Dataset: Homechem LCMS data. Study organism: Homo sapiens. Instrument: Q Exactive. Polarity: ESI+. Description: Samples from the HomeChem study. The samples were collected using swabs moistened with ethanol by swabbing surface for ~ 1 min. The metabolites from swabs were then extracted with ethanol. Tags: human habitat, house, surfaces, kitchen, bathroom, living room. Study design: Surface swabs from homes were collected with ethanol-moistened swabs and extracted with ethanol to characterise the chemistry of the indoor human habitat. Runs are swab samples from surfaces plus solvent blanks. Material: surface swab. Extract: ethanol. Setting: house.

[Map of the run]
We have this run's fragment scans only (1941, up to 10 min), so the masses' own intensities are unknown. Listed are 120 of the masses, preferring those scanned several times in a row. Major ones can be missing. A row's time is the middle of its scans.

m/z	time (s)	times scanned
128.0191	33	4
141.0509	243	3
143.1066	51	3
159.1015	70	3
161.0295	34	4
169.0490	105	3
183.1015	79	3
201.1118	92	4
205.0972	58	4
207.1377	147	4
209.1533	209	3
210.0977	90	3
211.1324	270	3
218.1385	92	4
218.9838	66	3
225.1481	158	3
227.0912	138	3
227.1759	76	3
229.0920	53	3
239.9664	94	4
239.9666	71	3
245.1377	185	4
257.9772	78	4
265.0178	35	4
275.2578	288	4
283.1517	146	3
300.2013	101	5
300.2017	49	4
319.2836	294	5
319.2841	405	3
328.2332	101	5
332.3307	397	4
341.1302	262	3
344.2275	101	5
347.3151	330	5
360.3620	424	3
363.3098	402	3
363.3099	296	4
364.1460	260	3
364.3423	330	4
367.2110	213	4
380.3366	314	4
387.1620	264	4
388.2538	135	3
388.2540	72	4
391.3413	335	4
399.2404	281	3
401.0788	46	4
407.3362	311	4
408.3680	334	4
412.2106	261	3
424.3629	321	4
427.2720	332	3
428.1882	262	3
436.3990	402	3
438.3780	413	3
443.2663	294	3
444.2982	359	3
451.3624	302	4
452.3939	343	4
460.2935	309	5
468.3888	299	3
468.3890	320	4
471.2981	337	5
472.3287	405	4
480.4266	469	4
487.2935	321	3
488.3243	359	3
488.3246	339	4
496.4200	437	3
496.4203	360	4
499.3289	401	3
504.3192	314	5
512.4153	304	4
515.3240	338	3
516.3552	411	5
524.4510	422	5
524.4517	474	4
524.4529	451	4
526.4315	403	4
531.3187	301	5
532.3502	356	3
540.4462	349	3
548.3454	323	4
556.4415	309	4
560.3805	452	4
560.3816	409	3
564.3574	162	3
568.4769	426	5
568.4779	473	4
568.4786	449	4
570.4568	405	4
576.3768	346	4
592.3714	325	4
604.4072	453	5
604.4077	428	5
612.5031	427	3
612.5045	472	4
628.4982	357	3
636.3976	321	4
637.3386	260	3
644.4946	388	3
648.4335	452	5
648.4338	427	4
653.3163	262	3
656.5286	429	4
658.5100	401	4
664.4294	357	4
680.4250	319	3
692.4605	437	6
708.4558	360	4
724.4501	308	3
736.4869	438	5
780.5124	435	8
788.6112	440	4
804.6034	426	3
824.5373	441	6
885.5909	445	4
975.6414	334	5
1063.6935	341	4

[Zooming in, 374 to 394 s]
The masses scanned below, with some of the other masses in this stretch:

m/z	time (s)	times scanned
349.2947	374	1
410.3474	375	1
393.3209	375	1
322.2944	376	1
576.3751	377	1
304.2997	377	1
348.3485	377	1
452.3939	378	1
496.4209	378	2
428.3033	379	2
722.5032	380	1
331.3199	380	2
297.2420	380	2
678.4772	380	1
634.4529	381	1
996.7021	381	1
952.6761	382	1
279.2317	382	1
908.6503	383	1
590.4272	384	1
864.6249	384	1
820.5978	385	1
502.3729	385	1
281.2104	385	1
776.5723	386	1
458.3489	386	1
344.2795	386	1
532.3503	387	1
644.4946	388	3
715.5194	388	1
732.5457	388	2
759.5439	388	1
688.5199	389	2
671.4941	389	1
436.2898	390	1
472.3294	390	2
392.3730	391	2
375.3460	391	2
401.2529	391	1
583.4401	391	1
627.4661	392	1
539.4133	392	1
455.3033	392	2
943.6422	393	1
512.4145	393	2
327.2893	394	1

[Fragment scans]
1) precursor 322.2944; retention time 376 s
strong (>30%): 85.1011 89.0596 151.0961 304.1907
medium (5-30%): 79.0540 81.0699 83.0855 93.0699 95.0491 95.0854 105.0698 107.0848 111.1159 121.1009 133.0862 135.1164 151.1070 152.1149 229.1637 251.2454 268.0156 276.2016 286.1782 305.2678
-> [M+NH4]+ of C17H36O4; a weak lead is 2-[2-(2-undecoxyethoxy)ethoxy]ethanol, CCCCCCCCCCCOCCOCCOCCO or something close to it. Estimated probability 0.51. Class: Organooxygen compounds.
Peak formulas, by exact mass: 79.0540 C6H7+; 81.0699 C6H9+; 83.0855 C6H11+; 85.1011 C6H13+; 93.0699 C7H9+; 95.0491 C6H7O+; 95.0854 C7H11+; 105.0698 C8H9+; 107.0848 C8H11+; 111.1159 C8H15+; 121.1009 C9H13+; 135.1164 C10H15+; 151.0961 C6H15O4+; 305.2678 C17H37O4+ loss of NH3

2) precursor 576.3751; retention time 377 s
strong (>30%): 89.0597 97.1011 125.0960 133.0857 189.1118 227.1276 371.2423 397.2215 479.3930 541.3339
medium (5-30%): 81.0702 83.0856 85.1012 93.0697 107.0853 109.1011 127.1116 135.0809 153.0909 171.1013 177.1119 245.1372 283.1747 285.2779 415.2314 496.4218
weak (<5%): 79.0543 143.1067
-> Best ion formula, uncertain: C29H54NO10+.
Peak formulas, by exact mass: 79.0543 C6H7+; 81.0702 C6H9+; 83.0856 C6H11+; 85.1012 C6H13+; 89.0597 C4H9O2+; 93.0697 C7H9+; 97.1011 C7H13+; 107.0853 C8H11+; 109.1011 C8H13+; 125.0960 C8H13O+; 127.1116 C8H15O+; 135.0809 C9H11O+; 143.1067 C8H15O2+; 153.0909 C9H13O2+; 171.1013 C9H15O3+; 177.1119 C8H17O4+; 189.1118 C9H17O4+; 227.1276 C12H19O4+; 245.1372 C12H21O5+; 283.1747 C12H27O7+; 285.2779 C18H37O2+; 371.2423 C20H35O6+; 415.2314 C21H35O8+

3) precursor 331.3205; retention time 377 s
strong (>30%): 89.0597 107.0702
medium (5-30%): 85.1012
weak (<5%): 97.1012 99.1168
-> Ion formula C20H43O3+; adduct and structure open. Possibly formed in the source. Estimated probability 1.00.
Peak formulas, by exact mass: 85.1012 C6H13+; 107.0702 C4H11O3+

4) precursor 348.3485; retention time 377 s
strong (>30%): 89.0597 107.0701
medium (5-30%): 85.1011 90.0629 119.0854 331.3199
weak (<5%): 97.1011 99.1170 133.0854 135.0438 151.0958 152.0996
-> By mass alone: 119.0854 C9H11+, 107.0701 C4H11O3+, 89.0597 C4H9O2+, 85.1011 C6H13+. Commonly read as 89.0597 (polyethylene glycol unit), though other structures fit.

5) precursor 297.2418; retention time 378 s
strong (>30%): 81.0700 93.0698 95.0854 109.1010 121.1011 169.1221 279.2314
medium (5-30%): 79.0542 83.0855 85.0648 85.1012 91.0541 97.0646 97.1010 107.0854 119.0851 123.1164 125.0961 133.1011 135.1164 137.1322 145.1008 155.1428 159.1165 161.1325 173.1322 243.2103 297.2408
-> Ion formula C18H33O3+; adduct and structure open. Estimated probability 1.00.
Peak formulas, by exact mass: 79.0542 C6H7+; 81.0700 C6H9+; 83.0855 C6H11+; 85.0648 C5H9O+; 85.1012 C6H13+; 91.0541 C7H7+; 93.0698 C7H9+; 95.0854 C7H11+; 97.0646 C6H9O+; 97.1010 C7H13+; 107.0854 C8H11+; 109.1010 C8H13+; 119.0851 C9H11+; 121.1011 C9H13+; 123.1164 C9H15+; 125.0961 C8H13O+; 135.1164 C10H15+; 137.1322 C10H17+; 145.1008 C11H13+; 155.1428 C10H19O+; 159.1165 C12H15+; 161.1325 C12H17+; 169.1221 C10H17O2+; 243.2103 C18H27+ loss of 3 H2O; 279.2314 C18H31O2+ loss of H2O; 297.2408 C18H33O3+ precursor

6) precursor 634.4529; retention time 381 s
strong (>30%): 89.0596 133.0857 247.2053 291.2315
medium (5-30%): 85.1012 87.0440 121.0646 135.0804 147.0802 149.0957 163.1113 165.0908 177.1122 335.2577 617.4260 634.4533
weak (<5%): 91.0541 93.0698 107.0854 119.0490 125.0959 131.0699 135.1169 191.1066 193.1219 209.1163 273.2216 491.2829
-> Level 2: Nonoxynol-9 | C33H60O10 | [M+NH4]+ | CCCCCCCCCc1ccc(OCCOCCOCCOCCOCCOCCOCCOCCOCCO)cc1. (Benzenoids / Phenol ethers).
Peak formulas, by exact mass: 85.1012 C6H13+ (*CCCCCC); 87.0440 C4H7O2+; 89.0596 C4H9O2+ (*CCOCCO); 91.0541 C7H7+ benzyl/tropylium; 93.0698 C7H9+; 119.0490 C8H7O+; 121.0646 C8H9O+; 131.0699 C6H11O3+; 135.0804 C9H11O+; 147.0802 C10H11O+; 149.0957 C10H13O+; 163.1113 C11H15O+; 165.0908 C10H13O2+; 177.1122 C8H17O4+ (*CCOCCOCCOCCO); 191.1066 C12H15O2+; 193.1219 C12H17O2+; 209.1163 C12H17O3+; 247.2053 C17H27O+ (*CCOc1ccc(CCCCCCCCC)cc1); 273.2216 C19H29O+; 291.2315 C19H31O2+ (*CCOCCOc1ccc(CCCCCCCCC)cc1); 335.2577 C21H35O3+ (*CCOCCOCCOc1ccc(CCCCCCCCC)cc1); 617.4260 C33H61O10+ loss of NH3; 634.4533 C33H64NO10+ precursor

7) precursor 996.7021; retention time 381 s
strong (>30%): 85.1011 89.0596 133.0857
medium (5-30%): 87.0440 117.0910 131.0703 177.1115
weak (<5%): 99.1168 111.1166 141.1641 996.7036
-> Ion C48H102NO19+, likely [M+NH4]+ of C48H98O19; structure open. Estimated probability 0.81.
Peak formulas, by exact mass: 85.1011 C6H13+; 87.0440 C4H7O2+; 89.0596 C4H9O2+; 99.1168 C7H15+; 117.0910 C6H13O2+; 131.0703 C6H11O3+; 177.1115 C8H17O4+; 996.7036 C48H102NO19+ precursor

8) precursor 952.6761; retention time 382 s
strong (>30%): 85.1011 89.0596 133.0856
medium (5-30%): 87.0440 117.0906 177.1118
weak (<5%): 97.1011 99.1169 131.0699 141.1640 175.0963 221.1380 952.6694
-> [M+NH4]+ of C46H94O18; a weak lead is CCCCCCCCCCCCOCCOCCOCCOCCOCCOCCOCCOCCOCCOCCOCCOCCOCCOCCOCCOCCOCCO or something close to it. Estimated probability 0.56. Class: Organooxygen compounds.
Peak formulas, by exact mass: 85.1011 C6H13+; 87.0440 C4H7O2+; 89.0596 C4H9O2+; 99.1169 C7H15+; 117.0906 C6H13O2+; 177.1118 C8H17O4+; 952.6694 C46H98NO18+ precursor

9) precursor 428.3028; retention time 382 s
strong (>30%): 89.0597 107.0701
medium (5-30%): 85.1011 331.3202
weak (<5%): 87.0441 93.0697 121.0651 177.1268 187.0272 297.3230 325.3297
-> Likely 2-(2-hexadecoxyethoxy)ethyl hydrogen sulfate, CCCCCCCCCCCCCCCCOCCOCCOS(=O)(=O)O or a close isomer (C20H42O6S, [M+NH4]+). Estimated probability 0.71. Class: Organic sulfuric acids and derivatives.
Peak formulas, by exact mass: 85.1011 C6H13+; 87.0441 C4H7O2+; 89.0597 C4H9O2+; 107.0701 C4H11O3+; 331.3202 C20H43O3+ loss of H3NO3S

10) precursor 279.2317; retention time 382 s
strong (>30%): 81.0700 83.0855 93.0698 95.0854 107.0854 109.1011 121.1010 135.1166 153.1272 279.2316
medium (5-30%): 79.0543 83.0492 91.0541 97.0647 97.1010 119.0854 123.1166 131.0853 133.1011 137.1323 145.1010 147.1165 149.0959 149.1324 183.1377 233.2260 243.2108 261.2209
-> Ion formula C18H31O2+; adduct and structure open. Estimated probability 1.00. Class: Fatty Acyls.
Peak formulas, by exact mass: 79.0543 C6H7+; 81.0700 C6H9+; 83.0492 C5H7O+; 83.0855 C6H11+; 91.0541 C7H7+; 93.0698 C7H9+; 95.0854 C7H11+; 97.0647 C6H9O+; 97.1010 C7H13+; 107.0854 C8H11+; 109.1011 C8H13+; 119.0854 C9H11+; 121.1010 C9H13+; 123.1166 C9H15+; 131.0853 C10H11+; 135.1166 C10H15+; 137.1323 C10H17+; 145.1010 C11H13+; 147.1165 C11H15+; 149.0959 C10H13O+; 149.1324 C11H17+; 153.1272 C10H17O+; 183.1377 C11H19O2+ loss of C7H12; 233.2260 C17H29+ loss of CH2O2; 243.2108 C18H27+ loss of 2 H2O; 261.2209 C18H29O+ loss of H2O; 279.2316 C18H31O2+ precursor

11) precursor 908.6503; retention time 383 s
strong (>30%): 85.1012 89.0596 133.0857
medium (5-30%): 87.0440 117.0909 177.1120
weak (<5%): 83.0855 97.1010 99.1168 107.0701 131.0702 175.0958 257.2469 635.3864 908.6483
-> Ion C44H94NO17+, likely [M+NH4]+ of C44H90O17; structure open. Estimated probability 0.96. Class: Organooxygen compounds.
Peak formulas, by exact mass: 85.1012 C6H13+; 87.0440 C4H7O2+; 89.0596 C4H9O2+; 117.0909 C6H13O2+; 131.0702 C6H11O3+; 177.1120 C8H17O4+; 908.6483 C44H94NO17+ precursor

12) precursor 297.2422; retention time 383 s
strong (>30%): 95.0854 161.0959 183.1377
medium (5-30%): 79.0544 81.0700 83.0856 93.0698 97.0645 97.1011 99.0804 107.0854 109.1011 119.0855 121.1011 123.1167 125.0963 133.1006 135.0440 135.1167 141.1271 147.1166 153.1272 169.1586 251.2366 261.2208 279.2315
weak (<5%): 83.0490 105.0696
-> Ion formula C18H33O3+; adduct and structure open. Estimated probability 1.00.
Peak formulas, by exact mass: 79.0544 C6H7+; 81.0700 C6H9+; 83.0490 C5H7O+; 83.0856 C6H11+; 93.0698 C7H9+; 95.0854 C7H11+; 97.0645 C6H9O+; 97.1011 C7H13+; 99.0804 C6H11O+; 105.0696 C8H9+; 107.0854 C8H11+; 109.1011 C8H13+; 119.0855 C9H11+; 121.1011 C9H13+; 123.1167 C9H15+; 125.0963 C8H13O+; 135.1167 C10H15+; 141.1271 C9H17O+; 147.1166 C11H15+; 153.1272 C10H17O+; 161.0959 C11H13O+; 169.1586 C11H21O+; 183.1377 C11H19O2+; 251.2366 C17H31O+ loss of CH2O2; 261.2208 C18H29O+ loss of 2 H2O; 279.2315 C18H31O2+ loss of H2O

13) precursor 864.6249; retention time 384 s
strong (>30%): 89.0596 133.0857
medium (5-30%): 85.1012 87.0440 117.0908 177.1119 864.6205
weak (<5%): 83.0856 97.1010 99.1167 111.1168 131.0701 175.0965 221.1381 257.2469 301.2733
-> Ion C42H90NO16+, likely [M+NH4]+ of C42H86O16; structure open. Estimated probability 0.92. Class: Organooxygen compounds.
Peak formulas, by exact mass: 85.1012 C6H13+; 87.0440 C4H7O2+; 89.0596 C4H9O2+; 117.0908 C6H13O2+; 131.0701 C6H11O3+; 177.1119 C8H17O4+; 257.2469 C16H33O2+; 864.6205 C42H90NO16+ precursor

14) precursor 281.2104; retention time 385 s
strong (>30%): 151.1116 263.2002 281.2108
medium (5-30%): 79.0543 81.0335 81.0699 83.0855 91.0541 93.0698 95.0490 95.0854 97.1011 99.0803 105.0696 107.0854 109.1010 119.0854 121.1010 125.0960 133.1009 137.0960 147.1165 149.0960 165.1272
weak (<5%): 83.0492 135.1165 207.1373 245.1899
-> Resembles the [M+H]+ spectrum of FA 18:2;O (m/z 297.2424); the precursor differs by -CH4. That gives C17H28O3 ([M+H]+). The formula is firmer than the structure.
Peak formulas, by exact mass: 79.0543 C6H7+; 81.0699 C6H9+; 83.0492 C5H7O+; 83.0855 C6H11+; 91.0541 C7H7+; 93.0698 C7H9+; 95.0490 C6H7O+; 95.0854 C7H11+; 97.1011 C7H13+; 99.0803 C6H11O+; 105.0696 C8H9+; 107.0854 C8H11+; 109.1010 C8H13+; 119.0854 C9H11+; 121.1010 C9H13+; 135.1165 C10H15+; 137.0960 C9H13O+; 147.1165 C11H15+; 149.0960 C10H13O+; 151.1116 C10H15O+; 165.1272 C11H17O+; 207.1373 C13H19O2+ loss of C4H10O; 245.1899 C17H25O+ loss of 2 H2O; 263.2002 C17H27O2+ loss of H2O; 281.2108 C17H29O3+ precursor

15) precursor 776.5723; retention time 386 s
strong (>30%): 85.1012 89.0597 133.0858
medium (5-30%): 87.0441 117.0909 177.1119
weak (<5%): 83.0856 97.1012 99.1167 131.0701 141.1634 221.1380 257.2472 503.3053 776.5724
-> Ion C38H82NO14+, likely [M+NH4]+ of C38H78O14; structure open. Estimated probability 0.91. Class: Organooxygen compounds.
Peak formulas, by exact mass: 85.1012 C6H13+; 87.0441 C4H7O2+; 89.0597 C4H9O2+; 117.0909 C6H13O2+; 177.1119 C8H17O4+; 776.5724 C38H82NO14+ precursor

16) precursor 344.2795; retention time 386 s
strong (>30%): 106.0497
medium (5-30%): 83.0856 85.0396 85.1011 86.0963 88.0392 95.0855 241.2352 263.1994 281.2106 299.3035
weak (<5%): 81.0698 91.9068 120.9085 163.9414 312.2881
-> Formula C19H37NO4, ion [M+H]+. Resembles Ser-C16:0 (CCCCCCCCCCCCCCCC(=O)NC(CO)C(=O)O) but not peak for peak; possibly an isomer. Chain, branch and double-bond positions are not determined.
Peak formulas, by exact mass: 81.0698 C6H9+; 83.0856 C6H11+; 85.1011 C6H13+; 88.0392 C3H6NO2+; 95.0855 C7H11+; 106.0497 C3H8NO3+

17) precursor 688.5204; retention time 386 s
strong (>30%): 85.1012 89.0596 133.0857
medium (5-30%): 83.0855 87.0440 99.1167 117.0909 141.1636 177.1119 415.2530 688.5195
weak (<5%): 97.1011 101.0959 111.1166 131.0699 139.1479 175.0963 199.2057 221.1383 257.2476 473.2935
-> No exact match. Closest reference: Polidocanol, CCCCCCCCCCCCOCCOCCOCCOCCOCCOCCOCCOCCOCCO ([M+NH4]+ 600.4681), shifted by +88.0524 (+C4H8O2). Ion C34H74NO12+, neutral C34H70O12. The link is tentative.
Peak formulas, by exact mass: 83.0855 C6H11+; 85.1012 C6H13+; 87.0440 C4H7O2+; 89.0596 C4H9O2+; 97.1011 C7H13+; 99.1167 C7H15+; 111.1166 C8H15+; 117.0909 C6H13O2+; 131.0699 C6H11O3+; 175.0963 C8H15O4+; 177.1119 C8H17O4+; 221.1383 C10H21O5+; 257.2476 C16H33O2+; 415.2530 C18H39O10+; 688.5195 C34H74NO12+ precursor

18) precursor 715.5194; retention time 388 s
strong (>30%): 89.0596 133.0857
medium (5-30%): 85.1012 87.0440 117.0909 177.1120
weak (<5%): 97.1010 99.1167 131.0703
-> Ion formula C36H75O13+; adduct and structure open. Estimated probability 0.98. Class: Organooxygen compounds.
Peak formulas, by exact mass: 85.1012 C6H13+; 87.0440 C4H7O2+; 89.0596 C4H9O2+; 117.0909 C6H13O2+; 177.1120 C8H17O4+

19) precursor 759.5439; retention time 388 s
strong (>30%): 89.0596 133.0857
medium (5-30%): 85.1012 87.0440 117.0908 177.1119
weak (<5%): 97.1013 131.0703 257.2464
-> Comes out with scan 15, and together they fit one molecule, C38H78O14, as [M+NH4]+ there and [M+H]+ here. That would make the ion C38H79O14+.
Peak formulas, by exact mass: 85.1012 C6H13+; 87.0440 C4H7O2+; 89.0596 C4H9O2+; 117.0908 C6H13O2+; 177.1119 C8H17O4+

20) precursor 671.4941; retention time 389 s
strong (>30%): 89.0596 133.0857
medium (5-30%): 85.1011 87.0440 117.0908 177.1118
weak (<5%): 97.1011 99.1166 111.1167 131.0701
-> Elutes with scan 17, and the two masses fit one molecule, C34H70O12, as [M+NH4]+ there and [M+H]+ here. That would make the ion C34H71O12+.
Peak formulas, by exact mass: 85.1011 C6H13+; 87.0440 C4H7O2+; 89.0596 C4H9O2+; 117.0908 C6H13O2+; 177.1118 C8H17O4+

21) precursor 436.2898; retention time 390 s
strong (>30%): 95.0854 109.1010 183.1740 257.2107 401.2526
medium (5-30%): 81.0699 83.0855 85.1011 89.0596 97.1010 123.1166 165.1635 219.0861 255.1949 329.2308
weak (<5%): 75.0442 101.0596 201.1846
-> Best ion formula, uncertain: C21H42NO8+. Estimated probability 0.86.
Peak formulas, by exact mass: 81.0699 C6H9+; 83.0855 C6H11+; 85.1011 C6H13+; 89.0596 C4H9O2+; 95.0854 C7H11+; 97.1010 C7H13+; 109.1010 C8H13+; 123.1166 C9H15+; 165.1635 C12H21+; 183.1740 C12H23O+; 201.1846 C12H25O2+; 219.0861 C9H15O6+; 255.1949 C15H27O3+; 257.2107 C15H29O3+; 329.2308 C18H33O5+; 401.2526 C21H37O7+ loss of H2O + NH3

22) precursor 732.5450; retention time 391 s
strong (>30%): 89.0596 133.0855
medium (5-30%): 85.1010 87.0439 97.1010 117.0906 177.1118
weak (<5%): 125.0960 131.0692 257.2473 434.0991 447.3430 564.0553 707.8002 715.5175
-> [M+NH4]+ of C36H74O13; a weak lead is CCCCCCCCCCCCOCCOCCOCCOCCOCCOCCOCCOCCOCCOCCOCCOCCO or something close to it. Estimated probability 0.54. Class: Organooxygen compounds.
Peak formulas, by exact mass: 85.1010 C6H13+; 87.0439 C4H7O2+; 89.0596 C4H9O2+; 97.1010 C7H13+; 117.0906 C6H13O2+; 177.1118 C8H17O4+; 257.2473 C16H33O2+

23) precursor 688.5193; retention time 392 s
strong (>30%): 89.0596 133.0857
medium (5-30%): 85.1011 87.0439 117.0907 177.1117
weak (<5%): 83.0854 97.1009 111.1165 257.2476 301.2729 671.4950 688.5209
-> Ion C34H74NO12+, likely [M+NH4]+ of C34H70O12; structure open. Estimated probability 0.99. Class: Organooxygen compounds.
Candidates for C34H70O12 [M+NH4]+, with the chance of each: 0.46 CCCCCCCCCCCCOCCOCCOCCOCCOCCOCCOCCOCCOCCOCCOCCO; 0.06 CCCCCCCCCCOCC(C)OCC(C)OCCOCCOCCOCCOCCOCCOCCOCCOCCO (in silico); 0.48 something else
Peak formulas, by exact mass: 85.1011 C6H13+; 87.0439 C4H7O2+; 89.0596 C4H9O2+; 117.0907 C6H13O2+; 177.1117 C8H17O4+; 688.5209 C34H74NO12+ precursor

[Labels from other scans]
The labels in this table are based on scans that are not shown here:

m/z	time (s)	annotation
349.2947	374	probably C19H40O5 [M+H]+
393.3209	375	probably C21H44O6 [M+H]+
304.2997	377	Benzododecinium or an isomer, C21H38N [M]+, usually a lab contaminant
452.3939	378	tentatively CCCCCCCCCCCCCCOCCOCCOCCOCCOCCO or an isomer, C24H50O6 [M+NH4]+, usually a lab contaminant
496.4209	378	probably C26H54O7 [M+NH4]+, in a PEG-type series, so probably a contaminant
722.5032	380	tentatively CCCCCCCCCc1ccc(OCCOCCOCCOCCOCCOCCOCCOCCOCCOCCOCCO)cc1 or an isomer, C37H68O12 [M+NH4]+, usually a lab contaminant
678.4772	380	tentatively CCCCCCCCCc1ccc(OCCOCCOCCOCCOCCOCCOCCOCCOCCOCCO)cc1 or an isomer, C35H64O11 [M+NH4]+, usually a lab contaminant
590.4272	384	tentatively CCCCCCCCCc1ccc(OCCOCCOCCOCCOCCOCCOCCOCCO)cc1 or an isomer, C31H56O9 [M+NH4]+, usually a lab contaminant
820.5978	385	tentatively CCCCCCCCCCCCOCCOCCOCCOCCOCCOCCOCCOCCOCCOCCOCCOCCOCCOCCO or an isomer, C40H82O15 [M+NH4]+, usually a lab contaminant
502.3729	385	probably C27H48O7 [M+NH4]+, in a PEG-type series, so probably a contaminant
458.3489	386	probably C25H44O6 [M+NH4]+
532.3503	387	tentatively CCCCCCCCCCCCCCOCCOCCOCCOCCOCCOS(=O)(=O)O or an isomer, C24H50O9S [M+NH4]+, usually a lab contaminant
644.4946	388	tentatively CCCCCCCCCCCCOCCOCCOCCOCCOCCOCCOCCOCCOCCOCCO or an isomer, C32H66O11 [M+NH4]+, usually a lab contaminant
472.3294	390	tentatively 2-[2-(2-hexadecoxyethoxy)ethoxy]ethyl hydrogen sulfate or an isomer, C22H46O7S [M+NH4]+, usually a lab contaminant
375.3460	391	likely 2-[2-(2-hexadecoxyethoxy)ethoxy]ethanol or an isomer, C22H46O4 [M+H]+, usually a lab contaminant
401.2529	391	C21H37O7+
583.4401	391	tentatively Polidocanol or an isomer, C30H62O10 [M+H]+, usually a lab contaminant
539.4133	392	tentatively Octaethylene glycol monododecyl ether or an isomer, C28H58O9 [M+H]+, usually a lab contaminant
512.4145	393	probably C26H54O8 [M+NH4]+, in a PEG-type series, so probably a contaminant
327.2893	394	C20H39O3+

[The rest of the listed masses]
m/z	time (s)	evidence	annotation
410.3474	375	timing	probably [M+NH4]+ of the molecule that gives 393.3209 (C21H44O6)
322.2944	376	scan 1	tentatively 2-[2-(2-undecoxyethoxy)ethoxy]ethanol or an isomer, C17H36O4 [M+NH4]+, usually a lab contaminant
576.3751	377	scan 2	tentatively C29H54NO10+, in a PEG-type series, so probably a contaminant
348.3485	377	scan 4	not assigned
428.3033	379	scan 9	likely 2-(2-hexadecoxyethoxy)ethyl hydrogen sulfate or an isomer, C20H42O6S [M+NH4]+, usually a lab contaminant
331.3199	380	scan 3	C20H43O3+, in a PEG-type series, so probably a contaminant
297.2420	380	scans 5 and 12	C18H33O3+
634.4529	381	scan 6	putatively Nonoxynol-9, C33H60O10 [M+NH4]+, usually a lab contaminant
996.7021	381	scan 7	probably C48H98O19 [M+NH4]+, in a PEG-type series, so probably a contaminant
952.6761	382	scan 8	tentatively CCCCCCCCCCCCOCCOCCOCCOCCOCCOCCOCCOCCOCCOCCOCCOCCOCCOCCOCCOCCOCCO or an isomer, C46H94O18 [M+NH4]+, usually a lab contaminant
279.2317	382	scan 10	C18H31O2+
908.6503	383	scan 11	probably C44H90O17 [M+NH4]+, in a PEG-type series, so probably a contaminant
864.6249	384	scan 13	probably C42H86O16 [M+NH4]+, in a PEG-type series, so probably a contaminant
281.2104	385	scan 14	probably C17H28O3 [M+H]+
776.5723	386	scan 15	probably C38H78O14 [M+NH4]+, in a PEG-type series, so probably a contaminant
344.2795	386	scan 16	tentatively Ser-C16:0 or an isomer, C19H37NO4 [M+H]+
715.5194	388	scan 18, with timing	probably [M+H]+ of the molecule that gives 732.5457 (C36H74O13), usually a lab contaminant
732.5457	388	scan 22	tentatively CCCCCCCCCCCCOCCOCCOCCOCCOCCOCCOCCOCCOCCOCCOCCOCCO or an isomer, C36H74O13 [M+NH4]+, usually a lab contaminant
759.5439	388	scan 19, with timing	probably [M+H]+ of the molecule that gives 776.5723 (C38H78O14), in a PEG-type series, so probably a contaminant
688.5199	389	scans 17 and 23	probably C34H70O12 [M+NH4]+, in a PEG-type series, so probably a contaminant
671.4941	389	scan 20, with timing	probably [M+H]+ of the molecule that gives 688.5199 (C34H70O12), in a PEG-type series, so probably a contaminant
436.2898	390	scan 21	tentatively C21H42NO8+
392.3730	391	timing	probably [M+NH4]+ of the molecule that gives 375.3460 (likely 2-[2-(2-hexadecoxyethoxy)ethoxy]ethanol or an isomer), usually a lab contaminant
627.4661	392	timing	probably [M+H]+ of the molecule that gives 644.4946 (tentatively CCCCCCCCCCCCOCCOCCOCCOCCOCCOCCOCCOCCOCCOCCO or an isomer), usually a lab contaminant
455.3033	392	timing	probably [M+H]+ of the molecule that gives 472.3294 (C22H46O7S), usually a lab contaminant
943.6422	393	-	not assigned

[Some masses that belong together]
- At 375 s, 2 masses probably come from one molecule, C21H44O6: 393.3209 [M+H]+ and 410.3474 [M+NH4]+.
- At 386 s, 2 masses probably come from one molecule, C38H78O14, in a PEG-type series, so probably a contaminant: 776.5723 [M+NH4]+ and 759.5439 [M+H]+.
- At 388 s, 2 masses probably come from one molecule, tentatively CCCCCCCCCCCCOCCOCCOCCOCCOCCOCCOCCOCCOCCOCCO or an isomer (C32H66O11), usually a lab contaminant: 644.4946 [M+NH4]+ and 627.4661 [M+H]+.
- At 388 s, 2 masses probably come from one molecule, tentatively CCCCCCCCCCCCOCCOCCOCCOCCOCCOCCOCCOCCOCCOCCOCCOCCO or an isomer (C36H74O13), usually a lab contaminant: 732.5457 [M+NH4]+ and 715.5194 [M+H]+.
- At 389 s, 2 masses probably come from one molecule, C34H70O12, in a PEG-type series, so probably a contaminant: 688.5199 [M+NH4]+ and 671.4941 [M+H]+.
- At 390 s, 2 masses probably come from one molecule, tentatively 2-[2-(2-hexadecoxyethoxy)ethoxy]ethyl hydrogen sulfate or an isomer (C22H46O7S), usually a lab contaminant: 472.3294 [M+NH4]+ and 455.3033 [M+H]+.
- At 391 s, 2 masses probably come from one molecule, likely 2-[2-(2-hexadecoxyethoxy)ethoxy]ethanol or an isomer (C22H46O4), usually a lab contaminant: 375.3460 [M+H]+ and 392.3730 [M+NH4]+.